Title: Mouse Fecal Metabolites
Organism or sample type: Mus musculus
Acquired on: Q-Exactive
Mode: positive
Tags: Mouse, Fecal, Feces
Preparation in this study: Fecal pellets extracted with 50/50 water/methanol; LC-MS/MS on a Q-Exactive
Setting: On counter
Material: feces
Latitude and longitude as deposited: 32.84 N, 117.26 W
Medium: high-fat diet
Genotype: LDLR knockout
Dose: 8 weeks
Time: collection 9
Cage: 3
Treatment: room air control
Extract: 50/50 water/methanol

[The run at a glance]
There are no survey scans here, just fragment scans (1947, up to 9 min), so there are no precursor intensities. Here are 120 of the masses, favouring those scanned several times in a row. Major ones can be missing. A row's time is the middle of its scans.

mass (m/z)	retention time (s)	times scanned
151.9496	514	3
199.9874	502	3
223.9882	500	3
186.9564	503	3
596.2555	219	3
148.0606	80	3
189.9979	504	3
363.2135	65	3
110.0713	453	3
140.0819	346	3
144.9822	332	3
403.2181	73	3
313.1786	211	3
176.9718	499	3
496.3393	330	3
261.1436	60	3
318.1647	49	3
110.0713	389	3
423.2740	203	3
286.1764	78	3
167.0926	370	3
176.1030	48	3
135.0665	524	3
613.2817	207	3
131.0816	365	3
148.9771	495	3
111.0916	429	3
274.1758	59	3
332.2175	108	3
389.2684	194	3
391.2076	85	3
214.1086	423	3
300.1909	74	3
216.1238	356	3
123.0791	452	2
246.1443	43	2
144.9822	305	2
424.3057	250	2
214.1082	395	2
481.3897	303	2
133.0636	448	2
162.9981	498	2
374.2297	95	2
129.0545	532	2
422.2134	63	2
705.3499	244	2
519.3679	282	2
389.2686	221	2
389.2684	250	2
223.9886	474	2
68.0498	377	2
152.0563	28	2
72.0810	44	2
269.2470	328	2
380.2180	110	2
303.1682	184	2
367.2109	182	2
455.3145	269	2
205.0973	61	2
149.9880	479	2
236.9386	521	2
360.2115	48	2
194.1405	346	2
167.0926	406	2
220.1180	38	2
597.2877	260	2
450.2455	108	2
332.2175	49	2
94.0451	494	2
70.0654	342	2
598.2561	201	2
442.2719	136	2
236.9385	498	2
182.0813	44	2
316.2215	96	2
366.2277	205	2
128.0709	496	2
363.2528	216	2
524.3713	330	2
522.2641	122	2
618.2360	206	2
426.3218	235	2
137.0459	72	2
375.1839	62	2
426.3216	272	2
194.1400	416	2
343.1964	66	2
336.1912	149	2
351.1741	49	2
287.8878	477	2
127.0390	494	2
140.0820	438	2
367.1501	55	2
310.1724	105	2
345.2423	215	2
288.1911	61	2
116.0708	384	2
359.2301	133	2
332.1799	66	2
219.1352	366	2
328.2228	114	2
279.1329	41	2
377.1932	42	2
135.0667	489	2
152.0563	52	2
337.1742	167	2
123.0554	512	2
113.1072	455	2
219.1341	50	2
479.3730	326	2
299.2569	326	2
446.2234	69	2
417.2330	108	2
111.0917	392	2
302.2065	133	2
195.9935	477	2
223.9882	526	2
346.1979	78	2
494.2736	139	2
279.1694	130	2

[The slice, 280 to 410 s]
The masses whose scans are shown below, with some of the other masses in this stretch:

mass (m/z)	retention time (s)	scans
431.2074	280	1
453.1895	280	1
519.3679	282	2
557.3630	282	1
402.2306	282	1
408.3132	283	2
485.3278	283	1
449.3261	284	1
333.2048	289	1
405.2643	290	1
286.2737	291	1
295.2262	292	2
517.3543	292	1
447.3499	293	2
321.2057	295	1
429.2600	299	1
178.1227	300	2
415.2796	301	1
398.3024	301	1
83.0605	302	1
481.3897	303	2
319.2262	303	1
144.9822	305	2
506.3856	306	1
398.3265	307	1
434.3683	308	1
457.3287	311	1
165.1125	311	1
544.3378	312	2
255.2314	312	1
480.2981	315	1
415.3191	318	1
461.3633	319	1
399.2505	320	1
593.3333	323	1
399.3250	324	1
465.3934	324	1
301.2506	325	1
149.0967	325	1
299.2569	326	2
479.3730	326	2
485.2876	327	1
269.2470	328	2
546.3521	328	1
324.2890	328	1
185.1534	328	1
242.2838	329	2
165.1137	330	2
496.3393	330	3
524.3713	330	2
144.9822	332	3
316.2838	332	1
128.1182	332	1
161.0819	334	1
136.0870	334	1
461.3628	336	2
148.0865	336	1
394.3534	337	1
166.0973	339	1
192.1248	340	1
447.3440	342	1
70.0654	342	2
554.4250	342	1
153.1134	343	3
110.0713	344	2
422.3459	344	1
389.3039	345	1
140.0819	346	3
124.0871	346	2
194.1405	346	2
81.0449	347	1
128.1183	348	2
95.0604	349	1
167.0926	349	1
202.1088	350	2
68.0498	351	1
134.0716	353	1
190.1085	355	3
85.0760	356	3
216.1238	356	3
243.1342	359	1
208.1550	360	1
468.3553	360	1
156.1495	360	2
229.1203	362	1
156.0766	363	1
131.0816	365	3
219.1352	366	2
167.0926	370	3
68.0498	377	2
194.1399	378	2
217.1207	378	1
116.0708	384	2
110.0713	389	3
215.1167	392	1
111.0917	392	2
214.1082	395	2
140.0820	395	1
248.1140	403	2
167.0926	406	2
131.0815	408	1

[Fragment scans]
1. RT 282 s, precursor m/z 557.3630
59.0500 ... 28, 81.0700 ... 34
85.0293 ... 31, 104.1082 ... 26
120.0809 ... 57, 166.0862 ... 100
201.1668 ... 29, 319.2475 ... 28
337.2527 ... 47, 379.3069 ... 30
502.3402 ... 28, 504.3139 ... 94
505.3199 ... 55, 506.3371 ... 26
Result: Ion formula C29H53N2O6S+; adduct and structure open. Another ion of the same compound would help confirm this. (p = 0.92).
Assigned peaks: 59.0500 C3H7O+; 81.0700 C6H9+; 85.0293 C4H5O2+; 104.1082 C5H14NO+; 120.0809 C8H10N+; 166.0862 C9H12NO2+; 201.1668 C12H25S+; 337.2527 C16H37N2O3S+; 379.3069 C20H43O6+; 504.3139 C29H46NO4S+; 505.3199 C29H47NO4S+•

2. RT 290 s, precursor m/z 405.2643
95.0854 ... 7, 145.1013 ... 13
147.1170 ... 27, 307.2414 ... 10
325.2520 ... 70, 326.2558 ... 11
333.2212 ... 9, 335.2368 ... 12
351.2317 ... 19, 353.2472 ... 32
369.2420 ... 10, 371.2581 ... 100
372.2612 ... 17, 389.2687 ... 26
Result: Level 3: related to the [M+H]+ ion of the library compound, CC(CCC(=O)OCC#CCO)C1CCC2C3C(O)CC4CC(O)CCC4(C)C3CC(=O)C12C, with -C4H6O (-70.0419 Da). Likely C24H36O5, observed as [M+H]+. The scaffold is a hypothesis.
Assigned peaks: 95.0854 C7H11+; 145.1013 C11H13+; 147.1170 C11H15+; 307.2414 C23H31+; 325.2520 C23H33O+; 351.2317 C24H31O2+; 369.2420 C24H33O3+

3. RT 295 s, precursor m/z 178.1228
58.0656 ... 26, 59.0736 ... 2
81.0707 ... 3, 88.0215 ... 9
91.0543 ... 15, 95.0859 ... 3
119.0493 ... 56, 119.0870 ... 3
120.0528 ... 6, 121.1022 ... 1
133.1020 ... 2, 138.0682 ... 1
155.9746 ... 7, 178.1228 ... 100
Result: Ion formula C11H16NO+; adduct and structure open. (p = 1.00).
Assigned peaks: 58.0656 C3H8N+; 81.0707 C6H9+; 91.0543 C7H7+; 95.0859 C7H11+; 119.0493 C8H7O+; 178.1228 precursor
Candidates for C11H16NO [M]+, with the chance of each: (3-formylphenyl)methyl-trimethylazanium, C[N+](C)(C)Cc1cccc(C=O)c1 0.28; (2-formylphenyl)methyl-trimethylazanium, C[N+](C)(C)Cc1ccccc1C=O 0.27; trimethyl(phenacyl)azanium, C[N+](C)(C)CC(=O)c1ccccc1 0.16; (4-formylphenyl)methyl-trimethylazanium, C[N+](C)(C)Cc1ccc(C=O)cc1 0.04; other 0.25

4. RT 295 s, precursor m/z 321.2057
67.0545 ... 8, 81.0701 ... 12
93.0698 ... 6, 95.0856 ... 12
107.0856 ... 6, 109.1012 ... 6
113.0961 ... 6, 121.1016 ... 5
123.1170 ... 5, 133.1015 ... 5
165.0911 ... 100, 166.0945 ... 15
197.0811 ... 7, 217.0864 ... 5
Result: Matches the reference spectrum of 5'-Carboxy-alpha-chromanol. Formula C19H28O4, ion [M+H]+, structure Cc1c(C)c2c(c(C)c1O)CCC(C)(CCCC(C)C(=O)O)O2. Compound class: Benzopyrans.
Assigned peaks: 67.0545 C5H7+; 81.0701 C6H9+; 93.0698 C7H9+; 95.0856 C7H11+; 107.0856 C8H11+; 109.1012 C8H13+; 113.0961 C7H13O+; 121.1016 C9H13+; 123.1170 C9H15+; 133.1015 C10H13+; 165.0911 C10H13O2+; 197.0811 C10H13O4+

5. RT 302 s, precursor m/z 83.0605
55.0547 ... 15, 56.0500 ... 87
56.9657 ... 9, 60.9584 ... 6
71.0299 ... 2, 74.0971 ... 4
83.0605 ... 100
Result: Likely formula C4H6N2 ([M+H]+, ion C4H7N2+). (p = 0.98). Class: Azoles.
Assigned peaks: 56.0500 C3H6N+; 83.0605 precursor
Candidates for C4H6N2 [M+H]+, with the chance of each: Fomepizole, Cc1cn[nH]c1 0.63; 4-methylimidazole, Cc1cnc[nH]1 0.05; other 0.32

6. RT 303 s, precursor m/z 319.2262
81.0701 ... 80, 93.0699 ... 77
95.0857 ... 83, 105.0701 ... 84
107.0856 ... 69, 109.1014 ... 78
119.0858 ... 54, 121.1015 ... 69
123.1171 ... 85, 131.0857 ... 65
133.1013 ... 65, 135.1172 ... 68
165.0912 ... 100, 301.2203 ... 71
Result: Ion formula C20H31O3+; adduct and structure open. (p = 1.00).
Assigned peaks: 81.0701 C6H9+; 93.0699 C7H9+; 95.0857 C7H11+; 105.0701 C8H9+; 107.0856 C8H11+; 109.1014 C8H13+; 119.0858 C9H11+; 121.1015 C9H13+; 123.1171 C9H15+; 131.0857 C10H11+; 133.1013 C10H13+; 135.1172 C10H15+; 165.0912 C10H13O2+

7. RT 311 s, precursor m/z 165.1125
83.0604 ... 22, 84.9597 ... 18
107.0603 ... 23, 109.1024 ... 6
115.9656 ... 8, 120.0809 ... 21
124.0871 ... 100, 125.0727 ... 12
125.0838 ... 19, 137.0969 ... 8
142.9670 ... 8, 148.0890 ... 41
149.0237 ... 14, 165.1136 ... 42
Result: Ion formula C8H13N4+; adduct and structure open. This scan alone may not settle the call. (p = 0.94).
Assigned peaks: 83.0604 C4H7N2+; 107.0603 C6H7N2+; 124.0871 C6H10N3+; 165.1136 precursor

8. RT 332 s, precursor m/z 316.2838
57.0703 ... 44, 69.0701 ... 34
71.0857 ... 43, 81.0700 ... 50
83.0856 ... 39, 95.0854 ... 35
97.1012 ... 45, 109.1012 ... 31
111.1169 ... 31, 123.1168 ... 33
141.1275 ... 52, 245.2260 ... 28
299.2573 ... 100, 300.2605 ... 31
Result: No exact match. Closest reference: Neodihydroprotolichesterinic acid, CC1C(=O)OC(CCCCCCCCCC(C)(C)C)C1C(=O)O ([M+NH4]+ 344.2795), shifted by -27.9949 (-CO). Formula C18H34O3, [M+NH4]+. The formula is firmer than the structure.
Assigned peaks: 57.0703 C4H9+; 69.0701 C5H9+; 71.0857 C5H11+; 81.0700 C6H9+; 83.0856 C6H11+; 95.0854 C7H11+; 97.1012 C7H13+; 109.1012 C8H13+; 111.1169 C8H15+; 123.1168 C9H15+; 245.2260 C18H29+; 299.2573 C18H35O3+

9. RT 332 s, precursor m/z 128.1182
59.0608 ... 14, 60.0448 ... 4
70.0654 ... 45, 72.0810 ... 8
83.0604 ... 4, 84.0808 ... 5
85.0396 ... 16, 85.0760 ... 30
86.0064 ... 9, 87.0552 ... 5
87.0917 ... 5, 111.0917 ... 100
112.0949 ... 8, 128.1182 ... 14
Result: Ion formula C6H14N3+; adduct and structure open. (p = 1.00).
Assigned peaks: 59.0608 C2H7N2+; 70.0654 C4H8N+; 72.0810 C4H10N+; 83.0604 C4H7N2+; 84.0808 C5H10N+; 85.0760 C4H9N2+; 87.0917 C4H11N2+; 111.0917 C6H11N2+; 128.1182 precursor
Candidates for C6H13N3 [M+H]+, with the chance of each: 2-(2-methyl-4,5-dihydroimidazol-1-yl)ethanamine, CC1=NCCN1CCN 0.10; other 0.90

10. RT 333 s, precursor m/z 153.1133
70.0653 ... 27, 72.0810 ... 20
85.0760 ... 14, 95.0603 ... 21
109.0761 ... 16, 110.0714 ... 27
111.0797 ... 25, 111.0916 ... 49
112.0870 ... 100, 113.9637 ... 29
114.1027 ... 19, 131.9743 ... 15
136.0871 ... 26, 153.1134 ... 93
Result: Ion formula C7H13N4+; adduct and structure open. (p = 0.99).
Assigned peaks: 70.0653 C4H8N+; 72.0810 C4H10N+; 85.0760 C4H9N2+; 95.0603 C5H7N2+; 109.0761 C6H9N2+; 110.0714 C5H8N3+; 111.0916 C6H11N2+; 112.0870 C5H10N3+; 114.1027 C5H12N3+; 136.0871 C7H10N3+; 153.1134 precursor

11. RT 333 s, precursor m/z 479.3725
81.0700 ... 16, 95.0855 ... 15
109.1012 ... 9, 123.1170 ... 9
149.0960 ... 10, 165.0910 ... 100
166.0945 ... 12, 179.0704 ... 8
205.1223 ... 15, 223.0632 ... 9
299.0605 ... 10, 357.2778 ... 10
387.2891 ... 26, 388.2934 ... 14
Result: Likely formula C29H50O5 ([M+H]+, ion C29H51O5+). (p = 0.96). Class: Prenol lipids.
Assigned peaks: 81.0700 C6H9+; 95.0855 C7H11+; 109.1012 C8H13+; 123.1170 C9H15+; 149.0960 C10H13O+; 165.0910 C10H13O2+; 179.0704 C10H11O3+; 205.1223 C13H17O2+

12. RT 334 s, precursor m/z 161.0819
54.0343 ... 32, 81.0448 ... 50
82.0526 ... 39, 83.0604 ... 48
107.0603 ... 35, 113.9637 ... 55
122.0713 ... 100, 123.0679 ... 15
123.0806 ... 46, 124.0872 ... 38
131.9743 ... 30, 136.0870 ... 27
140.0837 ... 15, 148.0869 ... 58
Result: Ion formula C8H9N4+; adduct and structure open. (p = 0.92).
Assigned peaks: 54.0343 C3H4N+; 81.0448 C4H5N2+; 83.0604 C4H7N2+; 107.0603 C6H7N2+; 122.0713 C6H8N3+

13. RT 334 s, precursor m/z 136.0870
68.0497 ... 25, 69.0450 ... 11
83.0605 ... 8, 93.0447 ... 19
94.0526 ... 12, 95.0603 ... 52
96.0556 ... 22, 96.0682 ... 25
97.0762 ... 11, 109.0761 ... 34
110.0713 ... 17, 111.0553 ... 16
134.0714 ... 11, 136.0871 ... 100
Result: Ion formula C7H10N3+; adduct and structure open. (p = 1.00).
Assigned peaks: 68.0497 C4H6N+; 69.0450 C3H5N2+; 83.0605 C4H7N2+; 93.0447 C5H5N2+; 94.0526 C5H6N2+•; 95.0603 C5H7N2+; 96.0556 C4H6N3+; 97.0762 C5H9N2+; 109.0761 C6H9N2+; 110.0713 C5H8N3+; 136.0871 precursor

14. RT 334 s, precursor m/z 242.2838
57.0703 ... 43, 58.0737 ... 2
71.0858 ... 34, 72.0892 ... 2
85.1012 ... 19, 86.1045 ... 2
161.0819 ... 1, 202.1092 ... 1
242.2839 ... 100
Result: Ion formula C16H36N+; adduct and structure open. (p = 1.00). Class: Organonitrogen compounds.
Assigned peaks: 57.0703 C4H9+; 71.0858 C5H11+; 85.1012 C6H13+; 242.2839 precursor

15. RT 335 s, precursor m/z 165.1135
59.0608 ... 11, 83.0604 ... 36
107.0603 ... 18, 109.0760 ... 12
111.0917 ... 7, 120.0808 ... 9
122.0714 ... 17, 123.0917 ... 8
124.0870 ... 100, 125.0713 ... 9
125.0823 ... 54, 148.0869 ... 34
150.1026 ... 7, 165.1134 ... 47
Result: Ion formula C8H13N4+; adduct and structure open. (p = 1.00).
Assigned peaks: 59.0608 C2H7N2+; 83.0604 C4H7N2+; 107.0603 C6H7N2+; 109.0760 C6H9N2+; 111.0917 C6H11N2+; 122.0714 C6H8N3+; 123.0917 C7H11N2+; 124.0870 C6H10N3+; 125.0823 C5H9N4+; 148.0869 C8H10N3+; 165.1134 precursor

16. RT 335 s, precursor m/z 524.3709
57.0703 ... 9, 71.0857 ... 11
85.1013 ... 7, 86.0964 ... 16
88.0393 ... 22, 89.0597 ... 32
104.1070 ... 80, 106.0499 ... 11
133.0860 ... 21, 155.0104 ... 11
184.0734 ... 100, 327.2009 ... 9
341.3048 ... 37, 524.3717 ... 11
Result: Fragments are those of a lysophosphatidylcholine. Mass fits LPC 18:0, C26H54NO7P, as [M+H]+.
Assigned peaks: 57.0703 C4H9+; 71.0857 C5H11+; 85.1013 C6H13+; 86.0964 C5H12N+; 88.0393 C3H6NO2+; 104.1070 C5H14NO+; 106.0499 C3H8NO3+; 155.0104 C3H8O5P+; 184.0734 C5H15NO4P+; 341.3048 C21H41O3+; 524.3717 precursor

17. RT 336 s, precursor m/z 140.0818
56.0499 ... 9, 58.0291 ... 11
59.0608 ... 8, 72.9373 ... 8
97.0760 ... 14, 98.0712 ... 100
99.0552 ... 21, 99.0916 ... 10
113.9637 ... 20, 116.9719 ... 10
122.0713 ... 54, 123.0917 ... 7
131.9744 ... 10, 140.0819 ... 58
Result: Ion formula C6H10N3O+; adduct and structure open. (p = 0.99).
Assigned peaks: 56.0499 C3H6N+; 58.0291 C2H4NO+; 59.0608 C2H7N2+; 97.0760 C5H9N2+; 98.0712 C4H8N3+; 99.0552 C4H7N2O+; 122.0713 C6H8N3+; 140.0819 precursor

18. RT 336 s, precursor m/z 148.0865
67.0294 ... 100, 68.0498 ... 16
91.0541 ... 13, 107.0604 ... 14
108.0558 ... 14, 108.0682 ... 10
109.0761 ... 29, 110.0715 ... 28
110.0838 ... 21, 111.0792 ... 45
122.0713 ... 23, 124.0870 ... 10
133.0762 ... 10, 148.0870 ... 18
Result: Ion formula C8H10N3+; adduct and structure open. (p = 0.92).
Assigned peaks: 67.0294 C3H3N2+; 68.0498 C4H6N+; 91.0541 C7H7+; 107.0604 C6H7N2+; 108.0558 C5H6N3+; 109.0761 C6H9N2+; 110.0715 C5H8N3+; 122.0713 C6H8N3+; 148.0870 precursor

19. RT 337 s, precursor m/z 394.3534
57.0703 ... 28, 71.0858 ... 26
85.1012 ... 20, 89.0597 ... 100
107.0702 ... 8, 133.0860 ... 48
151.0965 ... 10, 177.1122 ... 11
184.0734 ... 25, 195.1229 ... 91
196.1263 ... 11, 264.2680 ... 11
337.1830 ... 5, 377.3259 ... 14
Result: Likely formula C21H44O5 ([M+NH4]+, ion C21H48NO5+). (p = 0.98). Class: Organooxygen compounds.
Assigned peaks: 57.0703 C4H9+; 71.0858 C5H11+; 85.1012 C6H13+; 107.0702 C4H11O3+; 151.0965 C6H15O4+; 195.1229 C8H19O5+; 264.2680 C18H34N+; 377.3259 C21H45O5+

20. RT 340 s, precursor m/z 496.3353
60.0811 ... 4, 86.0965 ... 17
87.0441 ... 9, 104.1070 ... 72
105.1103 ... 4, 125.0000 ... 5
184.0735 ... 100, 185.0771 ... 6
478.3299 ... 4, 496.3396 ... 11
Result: Lipid LPC 16:0 (C24H50NO7P, [M+H]+), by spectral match. (lysophosphatidylcholine).
Assigned peaks: 60.0811 C3H10N+; 86.0965 C5H12N+; 104.1070 C5H14NO+; 125.0000 C2H6O4P+; 184.0735 C5H15NO4P+; 478.3299 C24H49NO6P+; 496.3396 precursor

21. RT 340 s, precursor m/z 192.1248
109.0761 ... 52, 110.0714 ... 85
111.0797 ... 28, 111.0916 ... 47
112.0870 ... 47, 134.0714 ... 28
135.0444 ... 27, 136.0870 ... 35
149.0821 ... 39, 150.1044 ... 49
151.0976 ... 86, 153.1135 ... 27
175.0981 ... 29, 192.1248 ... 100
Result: Ion formula C9H14N5+; adduct and structure open. (p = 0.96).
Assigned peaks: 109.0761 C6H9N2+; 110.0714 C5H8N3+; 111.0916 C6H11N2+; 112.0870 C5H10N3+; 134.0714 C7H8N3+; 136.0870 C7H10N3+; 149.0821 C7H9N4+; 151.0976 C7H11N4+; 153.1135 C7H13N4+; 175.0981 C9H11N4+; 192.1248 precursor

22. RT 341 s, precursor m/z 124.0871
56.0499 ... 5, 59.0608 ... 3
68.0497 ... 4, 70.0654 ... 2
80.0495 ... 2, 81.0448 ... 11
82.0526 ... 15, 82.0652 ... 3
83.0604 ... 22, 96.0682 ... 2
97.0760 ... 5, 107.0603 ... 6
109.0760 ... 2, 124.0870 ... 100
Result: Ion formula C6H10N3+; adduct and structure open. (p = 1.00).
Assigned peaks: 56.0499 C3H6N+; 59.0608 C2H7N2+; 68.0497 C4H6N+; 70.0654 C4H8N+; 80.0495 C5H6N+; 81.0448 C4H5N2+; 82.0652 C5H8N+; 83.0604 C4H7N2+; 97.0760 C5H9N2+; 107.0603 C6H7N2+; 124.0870 precursor

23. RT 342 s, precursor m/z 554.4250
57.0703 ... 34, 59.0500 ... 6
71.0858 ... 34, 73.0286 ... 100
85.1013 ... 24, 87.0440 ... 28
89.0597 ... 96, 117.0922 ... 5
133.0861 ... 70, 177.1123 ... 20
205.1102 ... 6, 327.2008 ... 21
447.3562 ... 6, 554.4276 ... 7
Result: Likely formula C28H56O9 ([M+NH4]+, ion C28H60NO9+). (p = 0.96).
Assigned peaks: 57.0703 C4H9+; 59.0500 C3H7O+; 71.0858 C5H11+; 73.0286 C3H5O2+; 85.1013 C6H13+; 87.0440 C4H7O2+; 89.0597 C4H9O2+; 117.0922 C6H13O2+; 133.0861 C6H13O3+; 177.1123 C8H17O4+; 327.2008 C14H31O8+; 554.4276 precursor
Candidates for C28H56O9 [M+NH4]+, with the chance of each: CCCCCCCCCCCCCC(=O)OCCOCCOCCOCCOCCOCCOCCO 0.25; other 0.75

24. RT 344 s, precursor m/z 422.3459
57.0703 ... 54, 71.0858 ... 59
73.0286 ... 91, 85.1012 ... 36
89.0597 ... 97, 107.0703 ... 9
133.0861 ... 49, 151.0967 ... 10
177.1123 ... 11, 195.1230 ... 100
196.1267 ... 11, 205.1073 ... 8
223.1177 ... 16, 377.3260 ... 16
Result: Likely formula C22H44O6 ([M+NH4]+, ion C22H48NO6+). (p = 0.93). Class: Carboxylic acids and derivatives.
Assigned peaks: 57.0703 C4H9+; 71.0858 C5H11+; 73.0286 C3H5O2+; 85.1012 C6H13+; 107.0703 C4H11O3+; 151.0967 C6H15O4+; 195.1230 C8H19O5+; 205.1073 C9H17O5+; 223.1177 C9H19O6+; 377.3260 C21H45O5+
Candidates for C22H44O6 [M+NH4]+, with the chance of each: CCCCCCCCCCCCCOCCOCCOCCOCCOC=O (in silico) 0.20; other 0.80

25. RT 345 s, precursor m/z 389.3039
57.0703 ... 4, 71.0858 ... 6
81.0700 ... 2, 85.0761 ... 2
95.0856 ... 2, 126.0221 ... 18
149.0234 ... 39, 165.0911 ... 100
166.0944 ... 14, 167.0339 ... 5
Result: Likely formula C25H40O3 ([M+H]+, ion C25H41O3+). (p = 0.90). Class: Benzopyrans.
Assigned peaks: 57.0703 C4H9+; 71.0858 C5H11+; 149.0234 C8H5O3+; 165.0911 C10H13O2+
Candidates for C25H40O3 [M+H]+, with the chance of each: CC(=O)C(C)CCCC(C)CCCC1(C)CCc2c(C)c(O)c(C)c(C)c2O1 0.45; CCCCCCCCCCC1(C)CCc2c(C)c(OC(C)=O)c(C)c(C)c2O1 0.04; Cc1c(C)c2c(c(C)c1O)CCC(C)(CCCC(C)CCCC(C)CC=O)O2 (in silico) 0.03; other 0.48

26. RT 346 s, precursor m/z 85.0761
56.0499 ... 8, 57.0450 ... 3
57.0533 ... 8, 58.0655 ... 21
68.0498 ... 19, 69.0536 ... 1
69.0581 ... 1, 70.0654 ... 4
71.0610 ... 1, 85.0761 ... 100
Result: Ion formula C4H9N2+; adduct and structure open. (p = 0.92).
Assigned peaks: 56.0499 C3H6N+; 57.0450 C2H5N2+; 58.0655 C3H8N+; 68.0498 C4H6N+; 85.0761 precursor

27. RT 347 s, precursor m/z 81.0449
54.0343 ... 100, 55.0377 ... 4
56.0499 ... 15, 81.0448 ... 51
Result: Likely formula C4H4N2 ([M+H]+, ion C4H5N2+). (p = 0.98).
Assigned peaks: 54.0343 C3H4N+; 81.0448 precursor

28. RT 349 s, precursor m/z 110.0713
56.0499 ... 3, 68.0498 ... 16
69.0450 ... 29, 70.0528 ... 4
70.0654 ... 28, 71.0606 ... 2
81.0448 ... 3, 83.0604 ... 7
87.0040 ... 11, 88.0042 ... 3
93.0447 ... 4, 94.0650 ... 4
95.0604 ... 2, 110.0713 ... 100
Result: Ion formula C5H8N3+; adduct and structure open. (p = 1.00).
Assigned peaks: 56.0499 C3H6N+; 68.0498 C4H6N+; 69.0450 C3H5N2+; 70.0654 C4H8N+; 71.0606 C3H7N2+; 81.0448 C4H5N2+; 83.0604 C4H7N2+; 93.0447 C5H5N2+; 110.0713 precursor

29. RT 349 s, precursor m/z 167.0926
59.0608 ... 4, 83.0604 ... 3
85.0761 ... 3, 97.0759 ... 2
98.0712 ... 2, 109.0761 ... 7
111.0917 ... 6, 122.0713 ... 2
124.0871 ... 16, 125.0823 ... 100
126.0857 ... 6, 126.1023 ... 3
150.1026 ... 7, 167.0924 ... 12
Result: Likely formula C7H10N4O ([M+H]+, ion C7H11N4O+). (p = 0.95). Class: Organonitrogen compounds.
Assigned peaks: 59.0608 C2H7N2+; 109.0761 C6H9N2+; 111.0917 C6H11N2+; 124.0871 C6H10N3+; 125.0823 C5H9N4+; 167.0924 precursor
Candidates for C7H10N4O [M+H]+, with the chance of each: CC(=O)Nc1nc(C)nc(C)n1 (in silico) 0.06; CC(=O)Nc1nnc(C)c(C)n1 (in silico) 0.05; N-[6-(methylamino)pyrimidin-4-yl]acetamide, CNc1cc(NC(C)=O)ncn1 0.04; other 0.85

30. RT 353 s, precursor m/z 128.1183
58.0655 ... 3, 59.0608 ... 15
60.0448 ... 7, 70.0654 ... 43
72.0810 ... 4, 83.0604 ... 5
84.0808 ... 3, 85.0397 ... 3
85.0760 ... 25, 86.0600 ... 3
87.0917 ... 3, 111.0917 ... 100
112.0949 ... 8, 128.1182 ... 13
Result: Ion formula C6H14N3+; adduct and structure open. (p = 1.00).
Assigned peaks: 59.0608 C2H7N2+; 70.0654 C4H8N+; 83.0604 C4H7N2+; 85.0760 C4H9N2+; 111.0917 C6H11N2+; 128.1182 precursor
Candidates for C6H13N3 [M+H]+, with the chance of each: 2-(2-methyl-4,5-dihydroimidazol-1-yl)ethanamine, CC1=NCCN1CCN 0.10; other 0.90

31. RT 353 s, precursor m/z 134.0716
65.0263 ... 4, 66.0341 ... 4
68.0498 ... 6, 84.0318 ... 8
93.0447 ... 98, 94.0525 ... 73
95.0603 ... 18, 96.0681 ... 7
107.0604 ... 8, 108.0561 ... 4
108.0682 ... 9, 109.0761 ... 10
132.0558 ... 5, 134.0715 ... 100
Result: Ion formula C7H8N3+; adduct and structure open. (p = 1.00).
Assigned peaks: 66.0341 C4H4N+; 68.0498 C4H6N+; 93.0447 C5H5N2+; 94.0525 C5H6N2+•; 95.0603 C5H7N2+; 107.0604 C6H7N2+; 108.0561 C5H6N3+; 134.0715 precursor

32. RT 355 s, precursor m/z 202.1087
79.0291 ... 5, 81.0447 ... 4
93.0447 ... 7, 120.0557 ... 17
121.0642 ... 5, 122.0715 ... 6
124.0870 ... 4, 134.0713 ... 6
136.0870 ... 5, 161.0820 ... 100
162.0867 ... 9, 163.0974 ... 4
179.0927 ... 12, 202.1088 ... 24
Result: Ion formula C10H12N5+; adduct and structure open. (p = 0.99).
Assigned peaks: 79.0291 C4H3N2+; 81.0447 C4H5N2+; 93.0447 C5H5N2+; 120.0557 C6H6N3+; 122.0715 C6H8N3+; 124.0870 C6H10N3+; 134.0713 C7H8N3+; 136.0870 C7H10N3+; 161.0820 C8H9N4+; 163.0974 C8H11N4+; 202.1088 precursor

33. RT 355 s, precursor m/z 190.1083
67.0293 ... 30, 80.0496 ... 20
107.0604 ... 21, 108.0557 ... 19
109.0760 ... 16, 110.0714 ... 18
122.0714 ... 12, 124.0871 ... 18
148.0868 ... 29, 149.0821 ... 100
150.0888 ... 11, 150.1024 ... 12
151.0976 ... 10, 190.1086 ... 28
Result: Ion formula C9H12N5+; adduct and structure open. (p = 0.99).
Assigned peaks: 67.0293 C3H3N2+; 80.0496 C5H6N+; 107.0604 C6H7N2+; 108.0557 C5H6N3+; 109.0760 C6H9N2+; 110.0714 C5H8N3+; 122.0714 C6H8N3+; 124.0871 C6H10N3+; 148.0868 C8H10N3+; 149.0821 C7H9N4+; 150.1024 C8H12N3+; 151.0976 C7H11N4+; 190.1086 precursor

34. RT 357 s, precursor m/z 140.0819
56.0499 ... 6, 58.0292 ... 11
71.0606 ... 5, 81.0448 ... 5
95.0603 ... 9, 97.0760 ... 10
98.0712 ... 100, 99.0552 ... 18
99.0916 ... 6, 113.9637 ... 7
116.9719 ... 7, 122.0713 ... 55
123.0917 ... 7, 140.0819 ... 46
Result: Ion formula C6H10N3O+; adduct and structure open. (p = 0.99).
Assigned peaks: 56.0499 C3H6N+; 58.0292 C2H4NO+; 71.0606 C3H7N2+; 81.0448 C4H5N2+; 95.0603 C5H7N2+; 97.0760 C5H9N2+; 98.0712 C4H8N3+; 99.0552 C4H7N2O+; 122.0713 C6H8N3+; 140.0819 precursor

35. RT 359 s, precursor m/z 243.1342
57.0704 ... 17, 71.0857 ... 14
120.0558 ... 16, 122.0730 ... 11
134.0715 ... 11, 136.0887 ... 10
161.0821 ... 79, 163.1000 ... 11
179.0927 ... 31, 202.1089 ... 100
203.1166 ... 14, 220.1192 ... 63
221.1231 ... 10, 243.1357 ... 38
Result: Ion formula C12H15N6+; adduct and structure open. Another ion of the same compound would help confirm this. (p = 0.95).
Assigned peaks: 57.0704 C4H9+; 71.0857 C5H11+; 120.0558 C6H6N3+; 134.0715 C7H8N3+; 161.0821 C8H9N4+; 202.1089 C10H12N5+; 203.1166 C10H13N5+•; 243.1357 precursor

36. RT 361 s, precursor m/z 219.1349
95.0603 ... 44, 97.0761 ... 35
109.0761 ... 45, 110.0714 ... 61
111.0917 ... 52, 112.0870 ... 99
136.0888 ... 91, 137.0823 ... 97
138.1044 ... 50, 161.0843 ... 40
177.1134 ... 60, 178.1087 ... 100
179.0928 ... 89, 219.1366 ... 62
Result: Ion formula C10H15N6+; adduct and structure open. (p = 0.97).
Assigned peaks: 95.0603 C5H7N2+; 97.0761 C5H9N2+; 109.0761 C6H9N2+; 110.0714 C5H8N3+; 111.0917 C6H11N2+; 112.0870 C5H10N3+; 137.0823 C6H9N4+; 178.1087 C8H12N5+; 219.1366 precursor

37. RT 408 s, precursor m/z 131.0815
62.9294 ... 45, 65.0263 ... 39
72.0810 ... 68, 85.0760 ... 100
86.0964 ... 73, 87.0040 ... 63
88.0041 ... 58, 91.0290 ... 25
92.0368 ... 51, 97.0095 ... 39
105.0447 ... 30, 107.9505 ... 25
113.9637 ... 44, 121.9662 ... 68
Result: Likely formula C5H10N2O2 ([M+H]+, ion C5H11N2O2+). Some main peaks are unassigned, so the spectrum may be mixed.

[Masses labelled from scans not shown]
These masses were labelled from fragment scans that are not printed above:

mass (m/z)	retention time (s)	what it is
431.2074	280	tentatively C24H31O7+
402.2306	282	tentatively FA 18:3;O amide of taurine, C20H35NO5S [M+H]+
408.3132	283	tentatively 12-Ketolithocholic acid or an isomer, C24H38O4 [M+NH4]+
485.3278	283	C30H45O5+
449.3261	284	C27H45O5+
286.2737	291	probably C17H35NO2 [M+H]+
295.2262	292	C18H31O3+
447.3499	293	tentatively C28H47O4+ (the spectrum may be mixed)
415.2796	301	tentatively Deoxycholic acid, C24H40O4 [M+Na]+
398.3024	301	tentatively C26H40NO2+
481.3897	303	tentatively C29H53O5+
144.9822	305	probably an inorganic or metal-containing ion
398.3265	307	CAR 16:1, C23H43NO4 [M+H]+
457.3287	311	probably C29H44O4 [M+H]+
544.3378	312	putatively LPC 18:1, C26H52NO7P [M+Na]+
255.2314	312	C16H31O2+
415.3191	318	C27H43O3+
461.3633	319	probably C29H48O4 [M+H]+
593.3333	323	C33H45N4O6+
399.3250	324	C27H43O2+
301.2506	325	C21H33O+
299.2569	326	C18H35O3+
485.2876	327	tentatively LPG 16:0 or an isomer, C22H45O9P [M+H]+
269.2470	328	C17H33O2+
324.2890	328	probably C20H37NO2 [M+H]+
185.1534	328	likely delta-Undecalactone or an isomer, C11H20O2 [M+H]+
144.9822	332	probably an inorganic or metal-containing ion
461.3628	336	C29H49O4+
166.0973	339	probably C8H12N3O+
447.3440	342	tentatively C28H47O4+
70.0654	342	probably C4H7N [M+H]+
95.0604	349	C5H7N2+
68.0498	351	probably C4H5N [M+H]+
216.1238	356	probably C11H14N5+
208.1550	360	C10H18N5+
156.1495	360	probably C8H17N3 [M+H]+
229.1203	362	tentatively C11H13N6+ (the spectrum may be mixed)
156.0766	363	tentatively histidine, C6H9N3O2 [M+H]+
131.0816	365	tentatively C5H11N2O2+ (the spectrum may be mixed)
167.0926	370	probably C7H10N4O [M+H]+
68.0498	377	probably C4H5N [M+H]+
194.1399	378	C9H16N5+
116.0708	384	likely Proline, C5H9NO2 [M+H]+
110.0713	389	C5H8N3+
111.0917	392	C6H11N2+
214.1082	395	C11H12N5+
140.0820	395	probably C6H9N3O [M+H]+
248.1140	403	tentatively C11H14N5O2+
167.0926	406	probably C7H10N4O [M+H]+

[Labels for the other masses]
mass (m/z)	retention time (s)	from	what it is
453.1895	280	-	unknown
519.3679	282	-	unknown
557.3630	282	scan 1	probably C29H53N2O6S+
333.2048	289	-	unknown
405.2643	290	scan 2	probably C24H36O5 [M+H]+
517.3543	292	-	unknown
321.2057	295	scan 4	putatively 5'-Carboxy-alpha-chromanol, C19H28O4 [M+H]+
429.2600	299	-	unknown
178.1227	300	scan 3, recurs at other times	C11H16NO+ (perhaps background, or a peak's tail)
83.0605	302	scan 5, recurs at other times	probably C4H6N2 [M+H]+ (perhaps background, or a peak's tail)
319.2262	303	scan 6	C20H31O3+
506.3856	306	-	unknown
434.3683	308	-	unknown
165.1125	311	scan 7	probably C8H13N4+
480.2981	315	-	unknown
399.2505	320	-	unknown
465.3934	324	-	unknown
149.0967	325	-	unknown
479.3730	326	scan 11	probably C29H50O5 [M+H]+
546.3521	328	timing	probably [M+Na]+ of the molecule that gives 524.3713 (LPC 18:0)
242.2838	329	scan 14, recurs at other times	C16H36N+ (perhaps background, or a peak's tail)
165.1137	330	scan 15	C8H13N4+
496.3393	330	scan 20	putatively LPC 16:0, C24H50NO7P [M+H]+
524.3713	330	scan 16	LPC 18:0, C26H54NO7P [M+H]+
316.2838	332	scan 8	probably C18H34O3 [M+NH4]+
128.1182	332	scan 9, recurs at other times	C6H14N3+ (perhaps background, or a peak's tail)
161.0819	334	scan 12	C8H9N4+
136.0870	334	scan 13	C7H10N3+
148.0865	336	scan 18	C8H10N3+
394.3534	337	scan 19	probably C21H44O5 [M+NH4]+
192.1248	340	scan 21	C9H14N5+
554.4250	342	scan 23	probably C28H56O9 [M+NH4]+
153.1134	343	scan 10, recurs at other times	C7H13N4+ (perhaps background, or a peak's tail)
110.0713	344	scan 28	C5H8N3+
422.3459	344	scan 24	probably C22H44O6 [M+NH4]+
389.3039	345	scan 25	probably C25H40O3 [M+H]+
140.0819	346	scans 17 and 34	C6H10N3O+
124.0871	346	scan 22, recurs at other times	C6H10N3+ (perhaps background, or a peak's tail)
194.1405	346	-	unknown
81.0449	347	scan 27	probably C4H4N2 [M+H]+
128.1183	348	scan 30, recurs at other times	C6H14N3+ (perhaps background, or a peak's tail)
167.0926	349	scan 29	probably C7H10N4O [M+H]+
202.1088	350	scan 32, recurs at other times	C10H12N5+ (perhaps background, or a peak's tail)
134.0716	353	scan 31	C7H8N3+
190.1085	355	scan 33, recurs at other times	C9H12N5+ (perhaps background, or a peak's tail)
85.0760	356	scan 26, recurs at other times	C4H9N2+ (perhaps background, or a peak's tail)
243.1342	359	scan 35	probably C12H15N6+
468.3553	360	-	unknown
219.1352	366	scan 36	C10H15N6+
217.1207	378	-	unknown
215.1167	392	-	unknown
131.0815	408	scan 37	probably C5H10N2O2 [M+H]+ (the spectrum may be mixed)

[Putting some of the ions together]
- At 330 s, 2 masses probably come from one molecule, LPC 18:0 (C26H54NO7P): 524.3713 [M+H]+ and 546.3521 [M+Na]+.